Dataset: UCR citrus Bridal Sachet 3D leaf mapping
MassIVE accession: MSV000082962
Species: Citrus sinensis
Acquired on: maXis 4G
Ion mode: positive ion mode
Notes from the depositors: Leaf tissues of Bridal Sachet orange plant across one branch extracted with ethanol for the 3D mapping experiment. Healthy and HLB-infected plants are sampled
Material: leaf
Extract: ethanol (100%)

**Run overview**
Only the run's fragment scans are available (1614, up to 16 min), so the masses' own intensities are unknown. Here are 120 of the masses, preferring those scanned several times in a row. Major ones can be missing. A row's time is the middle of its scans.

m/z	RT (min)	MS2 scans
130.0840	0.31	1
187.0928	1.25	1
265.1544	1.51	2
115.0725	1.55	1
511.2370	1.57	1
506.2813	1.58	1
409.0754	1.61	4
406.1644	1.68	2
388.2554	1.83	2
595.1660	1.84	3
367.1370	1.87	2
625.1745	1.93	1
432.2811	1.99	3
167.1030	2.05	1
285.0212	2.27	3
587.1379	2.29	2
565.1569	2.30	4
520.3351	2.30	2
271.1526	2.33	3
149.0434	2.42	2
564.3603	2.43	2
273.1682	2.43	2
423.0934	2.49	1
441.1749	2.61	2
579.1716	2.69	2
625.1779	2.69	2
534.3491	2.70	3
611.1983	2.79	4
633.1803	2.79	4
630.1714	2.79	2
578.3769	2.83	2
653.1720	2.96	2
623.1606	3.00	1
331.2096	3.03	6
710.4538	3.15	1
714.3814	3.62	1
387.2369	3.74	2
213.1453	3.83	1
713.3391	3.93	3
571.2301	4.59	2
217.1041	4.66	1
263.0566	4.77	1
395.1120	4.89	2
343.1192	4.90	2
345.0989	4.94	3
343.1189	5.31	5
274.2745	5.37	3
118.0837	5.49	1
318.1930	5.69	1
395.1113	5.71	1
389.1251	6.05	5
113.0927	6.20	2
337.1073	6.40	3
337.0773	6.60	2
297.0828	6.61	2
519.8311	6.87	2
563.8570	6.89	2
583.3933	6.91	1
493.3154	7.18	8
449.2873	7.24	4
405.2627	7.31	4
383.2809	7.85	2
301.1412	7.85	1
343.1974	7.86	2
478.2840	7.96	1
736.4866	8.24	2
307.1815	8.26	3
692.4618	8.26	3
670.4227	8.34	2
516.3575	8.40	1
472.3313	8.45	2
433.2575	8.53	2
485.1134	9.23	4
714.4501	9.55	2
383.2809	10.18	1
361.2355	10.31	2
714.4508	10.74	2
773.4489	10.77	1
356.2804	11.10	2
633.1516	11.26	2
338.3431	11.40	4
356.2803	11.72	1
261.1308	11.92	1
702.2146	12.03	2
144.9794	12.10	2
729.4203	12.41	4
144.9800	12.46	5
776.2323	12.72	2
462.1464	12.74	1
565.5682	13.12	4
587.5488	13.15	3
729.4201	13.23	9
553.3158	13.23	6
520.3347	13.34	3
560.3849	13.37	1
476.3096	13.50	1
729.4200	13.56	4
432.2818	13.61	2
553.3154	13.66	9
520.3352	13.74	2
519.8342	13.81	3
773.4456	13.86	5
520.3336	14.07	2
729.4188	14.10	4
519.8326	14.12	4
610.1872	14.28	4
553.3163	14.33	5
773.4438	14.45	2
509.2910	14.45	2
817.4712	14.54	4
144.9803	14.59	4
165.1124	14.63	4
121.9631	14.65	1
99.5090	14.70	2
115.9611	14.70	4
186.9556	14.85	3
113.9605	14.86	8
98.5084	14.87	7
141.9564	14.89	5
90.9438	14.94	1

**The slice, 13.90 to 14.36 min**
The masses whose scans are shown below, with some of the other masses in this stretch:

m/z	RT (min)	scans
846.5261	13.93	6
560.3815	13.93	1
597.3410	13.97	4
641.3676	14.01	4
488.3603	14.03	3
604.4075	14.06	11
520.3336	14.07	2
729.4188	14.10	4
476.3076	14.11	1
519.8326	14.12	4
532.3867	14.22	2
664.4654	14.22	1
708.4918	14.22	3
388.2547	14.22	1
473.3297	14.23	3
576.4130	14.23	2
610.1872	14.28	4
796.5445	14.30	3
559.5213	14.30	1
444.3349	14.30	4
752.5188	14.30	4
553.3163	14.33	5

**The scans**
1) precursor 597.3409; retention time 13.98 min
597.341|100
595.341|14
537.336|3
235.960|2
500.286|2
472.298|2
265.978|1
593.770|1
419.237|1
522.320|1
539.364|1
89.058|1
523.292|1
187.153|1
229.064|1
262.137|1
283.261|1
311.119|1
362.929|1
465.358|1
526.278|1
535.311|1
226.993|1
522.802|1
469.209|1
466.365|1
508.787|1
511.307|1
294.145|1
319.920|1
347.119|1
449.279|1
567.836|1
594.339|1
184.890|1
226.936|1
The ion is C30H54KO9+. Another ion of the same compound would help confirm this.

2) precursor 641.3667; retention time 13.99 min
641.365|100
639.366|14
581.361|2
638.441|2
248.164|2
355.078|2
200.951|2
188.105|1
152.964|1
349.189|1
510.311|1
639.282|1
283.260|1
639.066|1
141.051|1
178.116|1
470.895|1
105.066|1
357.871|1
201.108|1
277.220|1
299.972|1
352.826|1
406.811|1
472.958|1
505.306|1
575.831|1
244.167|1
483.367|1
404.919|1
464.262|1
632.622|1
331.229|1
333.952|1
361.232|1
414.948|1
The ion is C32H58KO10+. Another ion of the same compound would help confirm this.

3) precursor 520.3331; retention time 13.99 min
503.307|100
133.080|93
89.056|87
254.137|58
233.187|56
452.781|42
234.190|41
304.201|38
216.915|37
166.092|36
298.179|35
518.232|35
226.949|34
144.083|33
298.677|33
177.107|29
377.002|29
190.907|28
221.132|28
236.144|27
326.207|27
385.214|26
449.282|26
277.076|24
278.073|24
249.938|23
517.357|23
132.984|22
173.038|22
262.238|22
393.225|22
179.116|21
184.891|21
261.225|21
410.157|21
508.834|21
Ion formula probably C22H50NO12+. A better scan would help confirm this. Much of the strong signal is not assigned to this ion.

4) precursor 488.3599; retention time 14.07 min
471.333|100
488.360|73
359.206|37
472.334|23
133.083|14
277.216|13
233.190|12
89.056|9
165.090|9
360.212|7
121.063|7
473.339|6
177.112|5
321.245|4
Likely CC(C)(C)CC(C)(C)c1ccc(OCCOCCOCCOCCOCCOCCO)cc1 (C26H46O7, [M+NH4]+). (p = 0.77).
Peak assignments: m/z 488.360 precursor | m/z 471.333 C26H47O7+ loss of NH3 | m/z 359.206 C18H31O7+ loss of C8H19N | m/z 165.090 C10H13O2+
Chance of each structure for C26H46O7 [M+NH4]+: CC(C)(C)CC(C)(C)c1ccc(OCCOCCOCCOCCOCCOCCO)cc1 77% | something else 23%

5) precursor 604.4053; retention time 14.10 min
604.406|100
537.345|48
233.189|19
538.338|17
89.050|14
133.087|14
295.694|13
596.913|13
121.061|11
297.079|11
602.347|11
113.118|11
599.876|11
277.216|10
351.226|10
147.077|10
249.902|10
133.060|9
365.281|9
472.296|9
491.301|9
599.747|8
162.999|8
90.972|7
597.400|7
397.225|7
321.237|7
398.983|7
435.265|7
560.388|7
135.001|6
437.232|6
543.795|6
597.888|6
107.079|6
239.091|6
Unknown.

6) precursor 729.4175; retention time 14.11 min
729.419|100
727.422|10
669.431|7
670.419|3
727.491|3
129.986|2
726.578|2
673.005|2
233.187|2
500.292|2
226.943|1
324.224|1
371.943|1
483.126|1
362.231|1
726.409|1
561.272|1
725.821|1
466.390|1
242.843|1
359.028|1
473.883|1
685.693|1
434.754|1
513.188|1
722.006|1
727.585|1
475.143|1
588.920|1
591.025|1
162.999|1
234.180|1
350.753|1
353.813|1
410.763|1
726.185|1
The ion is C36H66KO12+. Another ion of the same compound would help confirm this.

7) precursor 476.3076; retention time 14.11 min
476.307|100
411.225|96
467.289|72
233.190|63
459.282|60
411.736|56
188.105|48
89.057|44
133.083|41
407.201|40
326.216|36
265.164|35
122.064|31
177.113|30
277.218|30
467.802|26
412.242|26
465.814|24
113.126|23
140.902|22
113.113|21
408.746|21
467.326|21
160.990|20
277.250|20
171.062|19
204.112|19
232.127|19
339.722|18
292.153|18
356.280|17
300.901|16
Ion formula probably C20H46NO11+. A better scan would help confirm this. Much of the strong signal is not assigned to this ion.

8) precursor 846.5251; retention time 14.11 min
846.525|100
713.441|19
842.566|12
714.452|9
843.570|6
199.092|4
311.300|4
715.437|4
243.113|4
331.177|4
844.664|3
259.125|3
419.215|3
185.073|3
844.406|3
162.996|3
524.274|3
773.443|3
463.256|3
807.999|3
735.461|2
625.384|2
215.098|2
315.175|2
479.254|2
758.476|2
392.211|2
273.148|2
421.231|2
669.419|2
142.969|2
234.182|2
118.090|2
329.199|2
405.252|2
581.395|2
The ion is C36H80NO20+. Another ion of the same compound would help confirm this.

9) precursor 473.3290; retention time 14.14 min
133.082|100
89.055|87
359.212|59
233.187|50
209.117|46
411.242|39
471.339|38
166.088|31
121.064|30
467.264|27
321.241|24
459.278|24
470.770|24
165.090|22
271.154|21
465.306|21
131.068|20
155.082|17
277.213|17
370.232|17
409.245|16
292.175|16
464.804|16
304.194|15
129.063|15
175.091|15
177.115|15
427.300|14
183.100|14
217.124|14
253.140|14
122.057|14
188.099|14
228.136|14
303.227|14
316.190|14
Ion formula probably C29H45O5+. A better scan would help confirm this. Much of the strong signal is not assigned to this ion.

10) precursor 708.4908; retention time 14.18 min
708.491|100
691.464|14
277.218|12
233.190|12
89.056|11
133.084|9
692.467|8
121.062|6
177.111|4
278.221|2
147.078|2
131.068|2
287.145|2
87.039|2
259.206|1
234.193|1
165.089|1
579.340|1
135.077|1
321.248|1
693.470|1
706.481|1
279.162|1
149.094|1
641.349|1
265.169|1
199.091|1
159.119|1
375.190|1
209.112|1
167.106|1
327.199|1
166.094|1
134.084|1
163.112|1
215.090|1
Tentatively Octoxynol-11, CC(C)(C)CC(C)(C)c1ccc(OCCOCCOCCOCCOCCOCCOCCOCCOCCOCCOCCO)cc1 (C36H66O12, [M+NH4]+). (p = 0.52).
Peak assignments: m/z 708.491 precursor | m/z 691.464 C36H67O12+ loss of NH3 | m/z 579.340 C28H51O12+ loss of C8H19N | m/z 327.199 C14H31O8+ | m/z 287.145 C14H23O6+ | m/z 277.218 C18H29O2+ | m/z 259.206 C18H27O+ | m/z 167.106 C10H15O2+ | m/z 165.089 C10H13O2+ | m/z 163.112 C11H15O+ | m/z 149.094 C10H13O+ | m/z 147.078 C10H11O+ | m/z 131.068 C6H11O3+
Chance of each structure for C36H66O12 [M+NH4]+: Octoxynol-11, CC(C)(C)CC(C)(C)c1ccc(OCCOCCOCCOCCOCCOCCOCCOCCOCCOCCOCCO)cc1 52% | CCCCCCCCc1ccc(OCCOCCOCCOCCOCCOCCOCCOCCOCCOCCOCCO)cc1 11% | something else 37%

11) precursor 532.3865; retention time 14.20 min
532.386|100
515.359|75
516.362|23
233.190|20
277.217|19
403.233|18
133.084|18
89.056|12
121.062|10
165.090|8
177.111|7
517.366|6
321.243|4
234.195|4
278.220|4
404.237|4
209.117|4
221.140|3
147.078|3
Likely CC(C)(C)CC(C)(C)c1ccc(OCCOCCOCCOCCOCCOCCOCCO)cc1 (C28H50O8, [M+NH4]+). (p = 0.76).
Peak assignments: m/z 532.386 precursor | m/z 515.359 C28H51O8+ loss of NH3 | m/z 403.233 C20H35O8+ loss of C8H19N | m/z 277.217 C18H29O2+ | m/z 209.117 C12H17O3+ | m/z 165.090 C10H13O2+
Chance of each structure for C28H50O8 [M+NH4]+: CC(C)(C)CC(C)(C)c1ccc(OCCOCCOCCOCCOCCOCCOCCO)cc1 76% | CCCCCC(C)(C)c1ccc(OCCOCCOCCOCCOCCOCCOCCO)cc1 4% | something else 20%

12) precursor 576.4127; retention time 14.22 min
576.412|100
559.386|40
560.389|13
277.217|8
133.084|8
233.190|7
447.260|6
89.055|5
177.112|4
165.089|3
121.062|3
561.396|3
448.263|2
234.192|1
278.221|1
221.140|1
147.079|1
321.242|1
Likely Anapoe-X-114, CC(C)(C)CC(C)(C)c1ccc(OCCOCCOCCOCCOCCOCCOCCOCCO)cc1 (C30H54O9, [M+NH4]+). (p = 0.75). Class: Benzene and substituted derivatives.
Peak assignments: m/z 576.412 precursor | m/z 559.386 C30H55O9+ loss of NH3 | m/z 447.260 C22H39O9+ loss of C8H19N | m/z 277.217 C18H29O2+ | m/z 165.089 C10H13O2+
Chance of each structure for C30H54O9 [M+NH4]+: Anapoe-X-114, CC(C)(C)CC(C)(C)c1ccc(OCCOCCOCCOCCOCCOCCOCCOCCO)cc1 75% | CCCCCCCCc1ccc(OCCOCCOCCOCCOCCOCCOCCOCCO)cc1 4% | something else 21%

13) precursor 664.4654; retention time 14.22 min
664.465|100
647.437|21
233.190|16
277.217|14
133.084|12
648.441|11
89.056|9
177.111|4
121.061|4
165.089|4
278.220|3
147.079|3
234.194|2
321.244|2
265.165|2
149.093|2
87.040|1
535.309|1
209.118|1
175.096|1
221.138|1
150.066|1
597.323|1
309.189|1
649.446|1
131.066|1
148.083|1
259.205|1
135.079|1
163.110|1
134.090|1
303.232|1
Tentatively Oxtoxynol-10, CC(C)(C)CC(C)(C)c1ccc(OCCOCCOCCOCCOCCOCCOCCOCCOCCOCCO)cc1 (C34H62O11, [M+NH4]+). (p = 0.60).
Peak assignments: m/z 664.465 precursor | m/z 647.437 C34H63O11+ loss of NH3 | m/z 535.309 C26H47O11+ loss of C8H19N | m/z 309.189 C14H29O7+ | m/z 277.217 C18H29O2+ | m/z 265.165 C12H25O6+ | m/z 221.138 C10H21O5+ | m/z 209.118 C12H17O3+ | m/z 175.096 C8H15O4+ | m/z 165.089 C10H13O2+ | m/z 147.079 C10H11O+
Chance of each structure for C34H62O11 [M+NH4]+: Oxtoxynol-10, CC(C)(C)CC(C)(C)c1ccc(OCCOCCOCCOCCOCCOCCOCCOCCOCCOCCO)cc1 60% | CCCCCCCCc1ccc(OCCOCCOCCOCCOCCOCCOCCOCCOCCOCCO)cc1 10% | CCCCCC(C)(C)c1ccc(OCCOCCOCCOCCOCCOCCOCCOCCOCCOCCO)cc1 4% | something else 26%

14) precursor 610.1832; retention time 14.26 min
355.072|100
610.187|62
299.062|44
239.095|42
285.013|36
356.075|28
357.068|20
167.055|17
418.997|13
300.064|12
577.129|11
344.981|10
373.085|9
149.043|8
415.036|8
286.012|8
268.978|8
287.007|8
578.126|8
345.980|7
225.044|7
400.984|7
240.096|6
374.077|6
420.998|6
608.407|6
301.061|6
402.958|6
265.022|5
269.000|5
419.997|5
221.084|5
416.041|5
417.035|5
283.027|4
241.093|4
Reads as siloxane background ion. A better scan would help confirm this. (p = 0.93)

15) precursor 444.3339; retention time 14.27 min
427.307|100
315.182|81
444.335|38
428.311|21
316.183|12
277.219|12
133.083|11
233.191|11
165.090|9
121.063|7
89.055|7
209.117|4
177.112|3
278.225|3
Likely CC(C)(C)CC(C)(C)c1ccc(OCCOCCOCCOCCOCCO)cc1 (C24H42O6, [M+NH4]+). (p = 0.75).
Peak assignments: m/z 444.335 precursor | m/z 427.307 C24H43O6+ loss of NH3 | m/z 315.182 C16H27O6+ loss of C8H19N | m/z 165.090 C10H13O2+
Chance of each structure for C24H42O6 [M+NH4]+: CC(C)(C)CC(C)(C)c1ccc(OCCOCCOCCOCCOCCO)cc1 75% | CCCCCC(C)(C)c1ccc(OCCOCCOCCOCCOCCO)cc1 5% | something else 20%

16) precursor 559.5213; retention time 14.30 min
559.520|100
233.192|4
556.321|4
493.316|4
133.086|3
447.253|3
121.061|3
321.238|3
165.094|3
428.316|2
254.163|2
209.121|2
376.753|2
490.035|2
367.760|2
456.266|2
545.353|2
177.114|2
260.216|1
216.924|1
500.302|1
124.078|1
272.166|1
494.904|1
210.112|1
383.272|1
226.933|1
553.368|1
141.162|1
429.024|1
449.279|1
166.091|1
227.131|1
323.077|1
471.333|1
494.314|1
Ion formula probably C34H68N2NaO2+. Another ion of the same compound would help confirm this.

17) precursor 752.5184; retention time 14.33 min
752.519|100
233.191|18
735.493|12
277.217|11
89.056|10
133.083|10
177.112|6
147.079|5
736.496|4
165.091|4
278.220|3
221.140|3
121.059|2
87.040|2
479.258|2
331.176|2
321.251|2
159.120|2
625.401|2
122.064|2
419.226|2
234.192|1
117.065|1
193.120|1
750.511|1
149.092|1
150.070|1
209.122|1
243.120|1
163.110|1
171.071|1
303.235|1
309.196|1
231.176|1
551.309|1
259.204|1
Tentatively CC(C)(C)CC(C)(C)c1ccc(OCCOCCOCCOCCOCCOCCOCCOCCOCCOCCOCCOCCO)cc1 or a related isomer (C38H70O13, [M+NH4]+). (p = 0.52).
Peak assignments: m/z 735.493 C38H71O13+ loss of NH3 | m/z 551.309 C26H47O12+ | m/z 419.226 C20H35O9+ | m/z 331.176 C16H27O7+ | m/z 277.217 C18H29O2+ | m/z 259.204 C18H27O+ | m/z 243.120 C12H19O5+ | m/z 231.176 C16H23O+ | m/z 193.120 C12H17O2+ | m/z 165.091 C10H13O2+ | m/z 163.110 C11H15O+ | m/z 147.079 C10H11O+
Chance of each structure for C38H70O13 [M+NH4]+: CC(C)(C)CC(C)(C)c1ccc(OCCOCCOCCOCCOCCOCCOCCOCCOCCOCCOCCOCCO)cc1 46% | CCCCCCCCc1ccc(OCCOCCOCCOCCOCCOCCOCCOCCOCCOCCOCCOCCO)cc1 12% | something else 42%

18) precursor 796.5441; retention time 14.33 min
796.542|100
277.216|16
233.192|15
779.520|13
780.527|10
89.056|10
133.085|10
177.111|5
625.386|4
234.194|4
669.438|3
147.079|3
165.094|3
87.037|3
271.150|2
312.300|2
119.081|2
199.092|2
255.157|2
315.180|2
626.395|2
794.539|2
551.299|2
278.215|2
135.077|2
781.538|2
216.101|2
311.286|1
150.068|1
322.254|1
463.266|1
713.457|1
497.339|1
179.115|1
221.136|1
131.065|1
Tentatively Triton X-100.13, CC(C)(C)CC(C)(C)c1ccc(OCCOCCOCCOCCOCCOCCOCCOCCOCCOCCOCCOCCOCCO)cc1 (C40H74O14, [M+NH4]+). (p = 0.51).
Peak assignments: m/z 779.520 C40H75O14+ loss of NH3 | m/z 669.438 C33H65O13+ loss of C7H13NO | m/z 322.254 C23H32N+ | m/z 315.180 C16H27O6+ | m/z 277.216 C18H29O2+ | m/z 271.150 C21H19+ | m/z 255.157 C14H23O4+ | m/z 221.136 C10H21O5+ | m/z 216.101 C13H14NO2+ | m/z 147.079 C10H11O+
Chance of each structure for C40H74O14 [M+NH4]+: Triton X-100.13, CC(C)(C)CC(C)(C)c1ccc(OCCOCCOCCOCCOCCOCCOCCOCCOCCOCCOCCOCCOCCO)cc1 51% | CCCCCCCCc1ccc(OCCOCCOCCOCCOCCOCCOCCOCCOCCOCCOCCOCCOCCO)cc1 10% | something else 39%

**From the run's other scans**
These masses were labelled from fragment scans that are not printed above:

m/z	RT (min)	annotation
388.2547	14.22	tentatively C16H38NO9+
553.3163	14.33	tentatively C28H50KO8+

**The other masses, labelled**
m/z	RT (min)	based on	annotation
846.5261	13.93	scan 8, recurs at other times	probably C36H80NO20+ (perhaps background, or a peak's tail)
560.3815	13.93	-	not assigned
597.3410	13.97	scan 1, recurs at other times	probably C30H54KO9+ (perhaps background, or a peak's tail)
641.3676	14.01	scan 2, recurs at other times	probably C32H58KO10+ (perhaps background, or a peak's tail)
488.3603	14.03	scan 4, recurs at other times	likely CC(C)(C)CC(C)(C)c1ccc(OCCOCCOCCOCCOCCOCCO)cc1, C26H46O7 [M+NH4]+, usually a lab contaminant (perhaps background, or a peak's tail)
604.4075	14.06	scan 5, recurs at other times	not assigned (perhaps background, or a peak's tail)
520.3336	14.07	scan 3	tentatively C22H50NO12+ (the spectrum may be mixed)
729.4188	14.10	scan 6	probably C36H66KO12+
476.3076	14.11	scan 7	tentatively C20H46NO11+ (the spectrum may be mixed)
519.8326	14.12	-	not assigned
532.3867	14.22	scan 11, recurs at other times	likely CC(C)(C)CC(C)(C)c1ccc(OCCOCCOCCOCCOCCOCCOCCO)cc1, C28H50O8 [M+NH4]+, usually a lab contaminant (perhaps background, or a peak's tail)
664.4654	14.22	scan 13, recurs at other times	tentatively Oxtoxynol-10, C34H62O11 [M+NH4]+, usually a lab contaminant (perhaps background, or a peak's tail)
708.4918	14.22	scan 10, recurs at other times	tentatively Octoxynol-11, C36H66O12 [M+NH4]+, usually a lab contaminant (perhaps background, or a peak's tail)
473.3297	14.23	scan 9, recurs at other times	tentatively C29H45O5+ (the spectrum may be mixed) (perhaps background, or a peak's tail)
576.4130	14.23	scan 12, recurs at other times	likely Anapoe-X-114, C30H54O9 [M+NH4]+, usually a lab contaminant (perhaps background, or a peak's tail)
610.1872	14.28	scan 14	probably a siloxane background ion
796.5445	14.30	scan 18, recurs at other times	tentatively Triton X-100.13, C40H74O14 [M+NH4]+, usually a lab contaminant (perhaps background, or a peak's tail)
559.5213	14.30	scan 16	tentatively C34H68N2NaO2+
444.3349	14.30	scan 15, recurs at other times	likely CC(C)(C)CC(C)(C)c1ccc(OCCOCCOCCOCCOCCO)cc1, C24H42O6 [M+NH4]+, usually a lab contaminant (perhaps background, or a peak's tail)
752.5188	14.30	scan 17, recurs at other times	tentatively CC(C)(C)CC(C)(C)c1ccc(OCCOCCOCCOCCOCCOCCOCCOCCOCCOCCOCCOCCO)cc1 or an isomer, C38H70O13 [M+NH4]+, usually a lab contaminant (perhaps background, or a peak's tail)